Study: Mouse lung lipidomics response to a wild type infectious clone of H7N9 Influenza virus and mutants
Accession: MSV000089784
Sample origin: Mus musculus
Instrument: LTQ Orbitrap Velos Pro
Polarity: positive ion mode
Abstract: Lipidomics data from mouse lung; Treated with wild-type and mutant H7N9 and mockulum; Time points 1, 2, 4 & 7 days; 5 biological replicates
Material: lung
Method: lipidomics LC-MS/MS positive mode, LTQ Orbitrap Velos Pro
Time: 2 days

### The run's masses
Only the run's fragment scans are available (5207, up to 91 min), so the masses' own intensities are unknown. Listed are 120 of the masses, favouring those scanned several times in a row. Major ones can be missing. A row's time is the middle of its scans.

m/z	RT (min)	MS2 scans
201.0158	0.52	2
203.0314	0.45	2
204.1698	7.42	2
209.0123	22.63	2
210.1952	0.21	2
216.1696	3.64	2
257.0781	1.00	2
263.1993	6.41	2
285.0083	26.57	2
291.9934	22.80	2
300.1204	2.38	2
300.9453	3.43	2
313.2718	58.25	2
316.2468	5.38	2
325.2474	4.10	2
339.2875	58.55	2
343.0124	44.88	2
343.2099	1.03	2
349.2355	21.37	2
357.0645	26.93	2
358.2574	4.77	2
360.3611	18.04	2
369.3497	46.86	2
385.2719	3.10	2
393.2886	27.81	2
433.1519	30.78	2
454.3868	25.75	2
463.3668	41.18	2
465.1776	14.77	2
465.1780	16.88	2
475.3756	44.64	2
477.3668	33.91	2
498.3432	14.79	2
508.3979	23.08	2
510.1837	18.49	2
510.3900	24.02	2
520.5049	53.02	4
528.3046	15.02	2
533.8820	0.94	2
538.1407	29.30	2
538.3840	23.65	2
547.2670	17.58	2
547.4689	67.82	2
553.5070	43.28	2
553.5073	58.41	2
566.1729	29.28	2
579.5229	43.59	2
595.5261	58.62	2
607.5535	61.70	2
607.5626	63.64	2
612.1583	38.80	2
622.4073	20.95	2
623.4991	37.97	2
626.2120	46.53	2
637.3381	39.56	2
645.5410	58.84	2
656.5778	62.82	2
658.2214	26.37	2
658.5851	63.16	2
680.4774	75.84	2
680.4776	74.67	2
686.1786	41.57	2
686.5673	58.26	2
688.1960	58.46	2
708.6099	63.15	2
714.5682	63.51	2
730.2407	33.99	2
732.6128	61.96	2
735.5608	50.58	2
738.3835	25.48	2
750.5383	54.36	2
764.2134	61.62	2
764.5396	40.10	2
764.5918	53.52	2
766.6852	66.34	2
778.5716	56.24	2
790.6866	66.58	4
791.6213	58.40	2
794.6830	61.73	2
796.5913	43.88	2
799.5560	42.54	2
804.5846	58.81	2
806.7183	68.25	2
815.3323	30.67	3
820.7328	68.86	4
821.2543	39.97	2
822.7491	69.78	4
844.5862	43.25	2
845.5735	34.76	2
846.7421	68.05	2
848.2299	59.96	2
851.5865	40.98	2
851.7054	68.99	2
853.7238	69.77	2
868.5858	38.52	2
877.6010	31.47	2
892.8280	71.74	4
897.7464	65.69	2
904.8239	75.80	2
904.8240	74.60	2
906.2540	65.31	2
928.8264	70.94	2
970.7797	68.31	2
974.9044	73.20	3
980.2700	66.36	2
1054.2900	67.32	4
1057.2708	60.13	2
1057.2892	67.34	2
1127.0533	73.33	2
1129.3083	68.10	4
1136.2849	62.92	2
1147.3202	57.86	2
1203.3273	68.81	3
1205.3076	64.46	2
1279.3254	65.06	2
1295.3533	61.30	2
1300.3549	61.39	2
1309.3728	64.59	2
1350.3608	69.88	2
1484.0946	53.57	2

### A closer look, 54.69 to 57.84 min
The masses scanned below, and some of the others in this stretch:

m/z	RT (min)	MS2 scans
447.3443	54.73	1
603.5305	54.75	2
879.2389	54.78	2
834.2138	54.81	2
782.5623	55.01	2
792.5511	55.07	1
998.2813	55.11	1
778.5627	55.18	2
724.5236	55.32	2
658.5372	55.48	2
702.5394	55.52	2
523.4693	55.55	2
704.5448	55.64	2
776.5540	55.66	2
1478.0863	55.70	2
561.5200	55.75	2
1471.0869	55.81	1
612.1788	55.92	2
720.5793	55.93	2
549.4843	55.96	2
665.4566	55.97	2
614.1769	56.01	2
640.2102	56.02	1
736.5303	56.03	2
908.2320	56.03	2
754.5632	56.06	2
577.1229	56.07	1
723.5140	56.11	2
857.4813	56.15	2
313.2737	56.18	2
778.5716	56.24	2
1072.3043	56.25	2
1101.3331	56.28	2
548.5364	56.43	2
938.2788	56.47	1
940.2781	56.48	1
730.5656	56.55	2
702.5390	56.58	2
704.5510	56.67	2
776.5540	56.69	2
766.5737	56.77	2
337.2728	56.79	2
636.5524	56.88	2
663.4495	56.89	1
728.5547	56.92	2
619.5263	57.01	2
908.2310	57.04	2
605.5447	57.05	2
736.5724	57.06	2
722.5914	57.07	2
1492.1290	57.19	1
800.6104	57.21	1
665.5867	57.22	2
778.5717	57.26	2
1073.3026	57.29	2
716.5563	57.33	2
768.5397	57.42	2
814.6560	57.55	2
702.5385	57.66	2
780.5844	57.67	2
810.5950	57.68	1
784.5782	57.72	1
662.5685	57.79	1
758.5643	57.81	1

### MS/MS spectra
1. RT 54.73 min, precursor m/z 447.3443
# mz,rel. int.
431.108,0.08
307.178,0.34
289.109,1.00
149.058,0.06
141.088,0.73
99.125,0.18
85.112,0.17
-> Best ion formula, uncertain: C28H47O4+. Much of the strong signal is not assigned to this ion.

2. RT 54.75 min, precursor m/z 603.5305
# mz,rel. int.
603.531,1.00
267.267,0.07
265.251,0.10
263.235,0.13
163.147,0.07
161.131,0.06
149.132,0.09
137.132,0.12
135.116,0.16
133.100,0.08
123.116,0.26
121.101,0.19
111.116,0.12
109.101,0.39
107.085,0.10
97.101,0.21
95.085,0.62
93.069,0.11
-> Assigned ions: 109.101 C8H13+, 95.085 C7H11+. Ion C39H71O4+, likely [M+H-H2O]+ of C39H72O5; structure open. Estimated probability 0.92. Likely class: Glycerolipids.

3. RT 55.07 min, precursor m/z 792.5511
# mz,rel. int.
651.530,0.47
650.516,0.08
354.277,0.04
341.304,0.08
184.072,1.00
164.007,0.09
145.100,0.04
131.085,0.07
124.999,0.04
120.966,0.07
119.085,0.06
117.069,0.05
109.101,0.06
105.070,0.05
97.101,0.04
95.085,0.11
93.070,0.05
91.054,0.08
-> Assigned product ions: 341.304 C21H41O3+, 184.072 C5H15NO4P+, 95.085 C7H11+, 91.054 C7H7+. Best ion formula, uncertain: C45H79NO8P+. Estimated probability 0.85.

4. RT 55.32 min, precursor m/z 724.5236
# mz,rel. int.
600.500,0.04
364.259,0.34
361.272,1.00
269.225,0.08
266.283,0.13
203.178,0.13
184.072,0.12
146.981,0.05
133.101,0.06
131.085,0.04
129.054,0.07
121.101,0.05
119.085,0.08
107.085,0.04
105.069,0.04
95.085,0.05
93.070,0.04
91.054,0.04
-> Fragments: 364.259 C18H39NO4P+, 361.272 C23H37O3+, 203.178 C15H23+. Ion formula C41H75NO7P+; adduct and structure open. Estimated probability 1.00. Likely class: Glycerophospholipids.

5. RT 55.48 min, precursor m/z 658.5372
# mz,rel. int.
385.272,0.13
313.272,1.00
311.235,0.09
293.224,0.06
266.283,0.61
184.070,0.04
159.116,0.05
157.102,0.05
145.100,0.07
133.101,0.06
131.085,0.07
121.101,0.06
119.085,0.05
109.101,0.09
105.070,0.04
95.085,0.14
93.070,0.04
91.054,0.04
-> Fragments: 313.272 C19H37O3+, 266.283 C18H36N+. Ion formula C41H72NO5+; adduct and structure open. Estimated probability 1.00. Likely class: Glycerolipids.

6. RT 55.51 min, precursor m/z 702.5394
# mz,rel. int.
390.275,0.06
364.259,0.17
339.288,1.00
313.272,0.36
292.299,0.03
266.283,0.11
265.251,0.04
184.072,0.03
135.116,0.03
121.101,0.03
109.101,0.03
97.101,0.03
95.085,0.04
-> Assigned ions: 364.259 C18H39NO4P+, 339.288 C21H39O3+, 313.272 C19H37O3+, 266.283 C18H36N+. Ion formula C39H77NO7P+; adduct and structure open. Estimated probability 0.99. Likely class: Glycerophospholipids.

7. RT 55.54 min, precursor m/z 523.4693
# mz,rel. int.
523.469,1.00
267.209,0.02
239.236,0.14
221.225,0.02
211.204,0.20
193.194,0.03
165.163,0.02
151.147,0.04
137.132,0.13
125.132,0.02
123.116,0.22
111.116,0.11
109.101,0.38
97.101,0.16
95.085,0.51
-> Peaks explained: 109.101 C8H13+, 95.085 C7H11+. Ion formula C33H63O4+; adduct and structure open. Estimated probability 0.96.

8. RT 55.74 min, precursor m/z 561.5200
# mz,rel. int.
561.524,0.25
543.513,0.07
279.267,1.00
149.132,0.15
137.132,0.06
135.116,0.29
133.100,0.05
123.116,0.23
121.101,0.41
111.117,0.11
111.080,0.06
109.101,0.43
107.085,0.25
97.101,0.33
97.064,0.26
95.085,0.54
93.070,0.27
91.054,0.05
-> Fragment formulas: 279.267 C19H35O+, 121.101 C9H13+, 109.101 C8H13+, 95.085 C7H11+. Best ion formula, uncertain: C37H69O3+. Estimated probability 0.87.

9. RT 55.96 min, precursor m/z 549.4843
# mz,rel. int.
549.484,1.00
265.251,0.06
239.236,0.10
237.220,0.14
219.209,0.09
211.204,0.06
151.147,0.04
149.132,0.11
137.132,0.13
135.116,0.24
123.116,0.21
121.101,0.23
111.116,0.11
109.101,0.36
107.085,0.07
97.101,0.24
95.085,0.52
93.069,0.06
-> Assigned product ions: 135.116 C10H15+, 123.116 C9H15+, 121.101 C9H13+, 109.101 C8H13+, 97.101 C7H13+, 95.085 C7H11+. Ion C35H65O4+, likely [M+H-H2O]+ of C35H66O5; structure open. Estimated probability 0.92. Likely class: Glycerolipids.

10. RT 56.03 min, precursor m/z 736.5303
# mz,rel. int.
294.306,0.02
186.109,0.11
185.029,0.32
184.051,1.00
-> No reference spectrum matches. Ranked ion formulas (unconfirmed): C40H75NNaO9+ 0.18.

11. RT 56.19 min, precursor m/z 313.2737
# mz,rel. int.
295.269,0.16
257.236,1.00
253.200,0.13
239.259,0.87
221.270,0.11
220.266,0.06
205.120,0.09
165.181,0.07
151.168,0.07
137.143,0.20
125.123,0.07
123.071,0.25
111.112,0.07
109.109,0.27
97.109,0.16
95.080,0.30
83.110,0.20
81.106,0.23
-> Ion formula C19H37O3+; adduct and structure open. A better scan would help confirm this. Much of the strong signal is not assigned to this ion.

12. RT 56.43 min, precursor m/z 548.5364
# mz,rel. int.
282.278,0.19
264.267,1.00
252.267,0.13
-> Assigned product ions: 282.278 C18H36NO+, 264.267 C18H34N+. Fragments are those of a ceramide. Mass fits Cer 18:1;O2/18:0, C36H71NO3, as [M+H-H2O]+.

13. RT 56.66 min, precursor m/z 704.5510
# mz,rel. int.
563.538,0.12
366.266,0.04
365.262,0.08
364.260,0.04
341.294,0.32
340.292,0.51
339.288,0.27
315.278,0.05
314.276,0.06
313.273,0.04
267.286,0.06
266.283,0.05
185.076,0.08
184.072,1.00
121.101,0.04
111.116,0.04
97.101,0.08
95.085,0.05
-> Assigned ions: 563.538 C37H71O3+, 339.288 C21H39O3+, 266.283 C18H36N+, 184.072 C5H15NO4P+, 97.101 C7H13+, 95.085 C7H11+. Level 4: C39H79NO7P+.

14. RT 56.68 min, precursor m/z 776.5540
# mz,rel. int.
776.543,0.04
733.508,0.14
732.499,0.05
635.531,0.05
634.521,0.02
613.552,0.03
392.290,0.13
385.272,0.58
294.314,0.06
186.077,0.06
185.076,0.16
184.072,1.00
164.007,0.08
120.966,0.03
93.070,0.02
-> Ion formula C45H79NO7P+; adduct and structure open. Estimated probability 1.00. Likely class: Glycerophospholipids.

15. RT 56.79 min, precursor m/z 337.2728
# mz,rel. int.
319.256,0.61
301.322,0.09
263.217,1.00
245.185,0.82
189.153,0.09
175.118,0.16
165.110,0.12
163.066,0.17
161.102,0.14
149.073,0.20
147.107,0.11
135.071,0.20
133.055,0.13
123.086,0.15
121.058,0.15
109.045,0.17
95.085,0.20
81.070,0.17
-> Ion formula C21H37O3+; adduct and structure open. A better scan would help confirm this. Much of the strong signal is not assigned to this ion.

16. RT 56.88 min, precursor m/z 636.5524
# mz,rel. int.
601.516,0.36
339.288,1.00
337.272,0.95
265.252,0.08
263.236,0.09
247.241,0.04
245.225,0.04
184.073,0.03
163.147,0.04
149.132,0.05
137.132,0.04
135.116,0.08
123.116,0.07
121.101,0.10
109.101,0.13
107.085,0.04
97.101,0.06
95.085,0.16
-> Assigned ions: 601.516 C39H69O4+, 339.288 C21H39O3+, 337.272 C21H37O3+, 121.101 C9H13+, 109.101 C8H13+, 95.085 C7H11+. DG 18:1_18:2, C39H70O5, [M+NH4]+; diacylglycerol by its class-specific fragments. Double-bond positions are not determined.

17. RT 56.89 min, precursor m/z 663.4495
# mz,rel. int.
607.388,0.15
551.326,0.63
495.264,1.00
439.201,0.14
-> Fragment formulas: 551.326 C34H48O4P+, 495.264 C30H40O4P+. Likely Tris(2,4-di-tert-butylphenyl)phosphate, CC(C)(C)c1ccc(OP(=O)(Oc2ccc(C(C)(C)C)cc2C(C)(C)C)Oc2ccc(C(C)(C)C)cc2C(C)(C)C)c(C(C)(C)C)c1 (C42H63O4P, [M+H]+). Estimated probability 0.80. Likely class: Organic phosphoric acids and derivatives.
Candidates for C42H63O4P [M+H]+, with the chance of each: Tris(2,4-di-tert-butylphenyl)phosphate, CC(C)(C)c1ccc(OP(=O)(Oc2ccc(C(C)(C)C)cc2C(C)(C)C)Oc2ccc(C(C)(C)C)cc2C(C)(C)C)c(C(C)(C)C)c1 (0.80); tris(3,5-ditert-butylphenyl) phosphate, CC(C)(C)c1cc(OP(=O)(Oc2cc(C(C)(C)C)cc(C(C)(C)C)c2)Oc2cc(C(C)(C)C)cc(C(C)(C)C)c2)cc(C(C)(C)C)c1 (0.04); something else (0.16)

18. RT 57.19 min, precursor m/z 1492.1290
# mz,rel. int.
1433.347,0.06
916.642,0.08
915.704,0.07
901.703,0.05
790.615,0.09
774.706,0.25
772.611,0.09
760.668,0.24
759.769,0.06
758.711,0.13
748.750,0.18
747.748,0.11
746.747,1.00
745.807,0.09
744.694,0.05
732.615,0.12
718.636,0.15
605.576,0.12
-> Best ion formula, uncertain: C82H161N2O16P2+. Another ion of the same compound would help confirm this. Much of the strong signal is not assigned to this ion.

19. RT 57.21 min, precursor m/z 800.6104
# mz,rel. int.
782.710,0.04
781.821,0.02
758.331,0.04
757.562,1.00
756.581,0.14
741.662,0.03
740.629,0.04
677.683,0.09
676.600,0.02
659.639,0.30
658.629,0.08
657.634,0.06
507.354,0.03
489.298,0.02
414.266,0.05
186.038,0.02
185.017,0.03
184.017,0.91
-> Assigned ions: 658.629 C40H84NO5+, 657.634 C41H85O5+. Best ion formula, uncertain: C45H87NO8P+.

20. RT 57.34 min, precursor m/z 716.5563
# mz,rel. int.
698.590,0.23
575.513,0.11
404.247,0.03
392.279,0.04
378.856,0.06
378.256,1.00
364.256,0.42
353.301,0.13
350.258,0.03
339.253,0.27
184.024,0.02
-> Ion C40H79NO7P+, likely [M+H]+ of C40H78NO7P; structure open. Estimated probability 0.93. Likely class: Glycerophospholipids. A better scan would help confirm this.

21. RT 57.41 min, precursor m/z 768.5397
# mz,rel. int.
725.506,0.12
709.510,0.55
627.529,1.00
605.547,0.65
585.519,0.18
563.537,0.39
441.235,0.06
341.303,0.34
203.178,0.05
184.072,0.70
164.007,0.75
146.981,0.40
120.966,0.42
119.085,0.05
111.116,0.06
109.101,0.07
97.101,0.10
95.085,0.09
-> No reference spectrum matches. No formula scored well. Low-mass fragments fit 111.116 C8H15+, 109.101 C8H13+, 97.101 C7H13+, 95.085 C7H11+.

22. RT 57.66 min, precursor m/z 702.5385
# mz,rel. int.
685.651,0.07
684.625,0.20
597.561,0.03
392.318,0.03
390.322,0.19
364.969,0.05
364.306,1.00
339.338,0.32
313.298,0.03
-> Best ion formula, uncertain: C39H77NO7P+.

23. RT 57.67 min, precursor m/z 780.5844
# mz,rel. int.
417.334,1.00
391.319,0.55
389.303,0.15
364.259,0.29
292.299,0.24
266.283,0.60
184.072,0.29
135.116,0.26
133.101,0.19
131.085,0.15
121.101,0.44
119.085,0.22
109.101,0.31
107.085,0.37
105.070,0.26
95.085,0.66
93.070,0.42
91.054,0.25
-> Peaks explained: 417.334 C27H45O3+, 391.319 C25H43O3+, 266.283 C18H36N+, 95.085 C7H11+. Ion formula C45H83NO7P+; adduct and structure open. Estimated probability 0.98. Likely class: Glycerophospholipids.

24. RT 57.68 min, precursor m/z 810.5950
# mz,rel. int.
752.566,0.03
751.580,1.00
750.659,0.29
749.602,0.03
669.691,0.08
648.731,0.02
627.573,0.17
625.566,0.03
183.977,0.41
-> Probably PC 38:4, C46H84NO8P, as [M+H]+. Estimated probability 0.72.

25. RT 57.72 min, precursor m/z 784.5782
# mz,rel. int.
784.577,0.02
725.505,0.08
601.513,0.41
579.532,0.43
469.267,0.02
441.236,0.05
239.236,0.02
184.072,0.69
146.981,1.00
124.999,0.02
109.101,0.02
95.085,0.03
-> Assigned ions: 725.505 C39H75NaO8P+, 441.236 C21H39NaO6P+, 146.981 C2H5NaO4P+. Best ion formula, uncertain: C42H84NNaO8P+. Estimated probability 0.63. Likely class: Glycerophospholipids.

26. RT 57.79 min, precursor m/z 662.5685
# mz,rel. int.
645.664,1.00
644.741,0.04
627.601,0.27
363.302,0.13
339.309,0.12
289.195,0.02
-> Ion formula C41H76NO5+; adduct and structure open. A better scan would help confirm this. Much of the strong signal is not assigned to this ion.

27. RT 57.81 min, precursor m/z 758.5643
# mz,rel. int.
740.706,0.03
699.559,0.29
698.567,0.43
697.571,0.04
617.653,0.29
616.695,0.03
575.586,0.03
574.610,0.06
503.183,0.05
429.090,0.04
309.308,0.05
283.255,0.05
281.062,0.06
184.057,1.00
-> Best ion formula, uncertain: C42H81NO8P+. A better scan would help confirm this.

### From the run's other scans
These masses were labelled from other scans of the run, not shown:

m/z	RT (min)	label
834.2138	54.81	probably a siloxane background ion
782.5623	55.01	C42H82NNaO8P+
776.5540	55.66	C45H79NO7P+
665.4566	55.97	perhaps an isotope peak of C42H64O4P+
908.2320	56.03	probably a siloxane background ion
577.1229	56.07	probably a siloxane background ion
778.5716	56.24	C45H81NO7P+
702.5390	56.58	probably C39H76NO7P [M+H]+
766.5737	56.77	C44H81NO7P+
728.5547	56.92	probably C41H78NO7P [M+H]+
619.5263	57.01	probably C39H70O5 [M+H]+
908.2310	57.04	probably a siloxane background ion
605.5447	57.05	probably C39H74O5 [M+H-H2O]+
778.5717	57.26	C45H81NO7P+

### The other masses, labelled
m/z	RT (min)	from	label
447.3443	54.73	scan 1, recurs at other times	tentatively C28H47O4+ (the spectrum may be mixed) (perhaps background, or a peak's tail)
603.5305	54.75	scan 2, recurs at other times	probably C39H72O5 [M+H-H2O]+ (perhaps background, or a peak's tail)
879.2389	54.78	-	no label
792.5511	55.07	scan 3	tentatively C45H79NO8P+
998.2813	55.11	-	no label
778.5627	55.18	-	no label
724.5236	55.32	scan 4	C41H75NO7P+
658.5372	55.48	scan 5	C41H72NO5+
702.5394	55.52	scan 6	C39H77NO7P+
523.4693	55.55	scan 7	C33H63O4+
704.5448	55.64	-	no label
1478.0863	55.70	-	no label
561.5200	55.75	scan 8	tentatively C37H69O3+
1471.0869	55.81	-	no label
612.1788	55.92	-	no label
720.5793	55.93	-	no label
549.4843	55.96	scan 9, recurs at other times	probably C35H66O5 [M+H-H2O]+ (perhaps background, or a peak's tail)
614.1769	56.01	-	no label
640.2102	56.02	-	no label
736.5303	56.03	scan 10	no label
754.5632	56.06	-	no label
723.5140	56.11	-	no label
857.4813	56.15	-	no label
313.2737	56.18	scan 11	probably C19H37O3+ (the spectrum may be mixed)
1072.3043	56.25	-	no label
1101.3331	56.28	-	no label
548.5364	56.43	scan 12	Cer 18:1;O2/18:0, C36H71NO3 [M+H-H2O]+
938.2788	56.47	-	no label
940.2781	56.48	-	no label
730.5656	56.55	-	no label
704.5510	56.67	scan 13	C39H79NO7P+
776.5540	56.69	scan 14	C45H79NO7P+
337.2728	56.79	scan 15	probably C21H37O3+ (the spectrum may be mixed)
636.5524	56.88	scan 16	DG 18:1_18:2, C39H70O5 [M+NH4]+
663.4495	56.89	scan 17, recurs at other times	likely Tris(2,4-di-tert-butylphenyl)phosphate, C42H63O4P [M+H]+, usually a lab contaminant (perhaps background, or a peak's tail)
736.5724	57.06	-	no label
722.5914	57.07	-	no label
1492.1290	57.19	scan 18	tentatively C82H161N2O16P2+ (the spectrum may be mixed)
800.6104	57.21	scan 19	tentatively C45H87NO8P+
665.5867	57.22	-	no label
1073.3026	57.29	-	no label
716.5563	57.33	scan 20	probably C40H78NO7P [M+H]+
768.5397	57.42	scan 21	no label
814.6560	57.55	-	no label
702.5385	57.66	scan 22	tentatively C39H77NO7P+
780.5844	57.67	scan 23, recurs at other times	C45H83NO7P+ (perhaps background, or a peak's tail)
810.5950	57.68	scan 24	likely PC 38:4, C46H84NO8P [M+H]+
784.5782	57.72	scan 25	tentatively C42H84NNaO8P+
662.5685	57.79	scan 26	probably C41H76NO5+ (the spectrum may be mixed)
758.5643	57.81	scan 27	tentatively C42H81NO8P+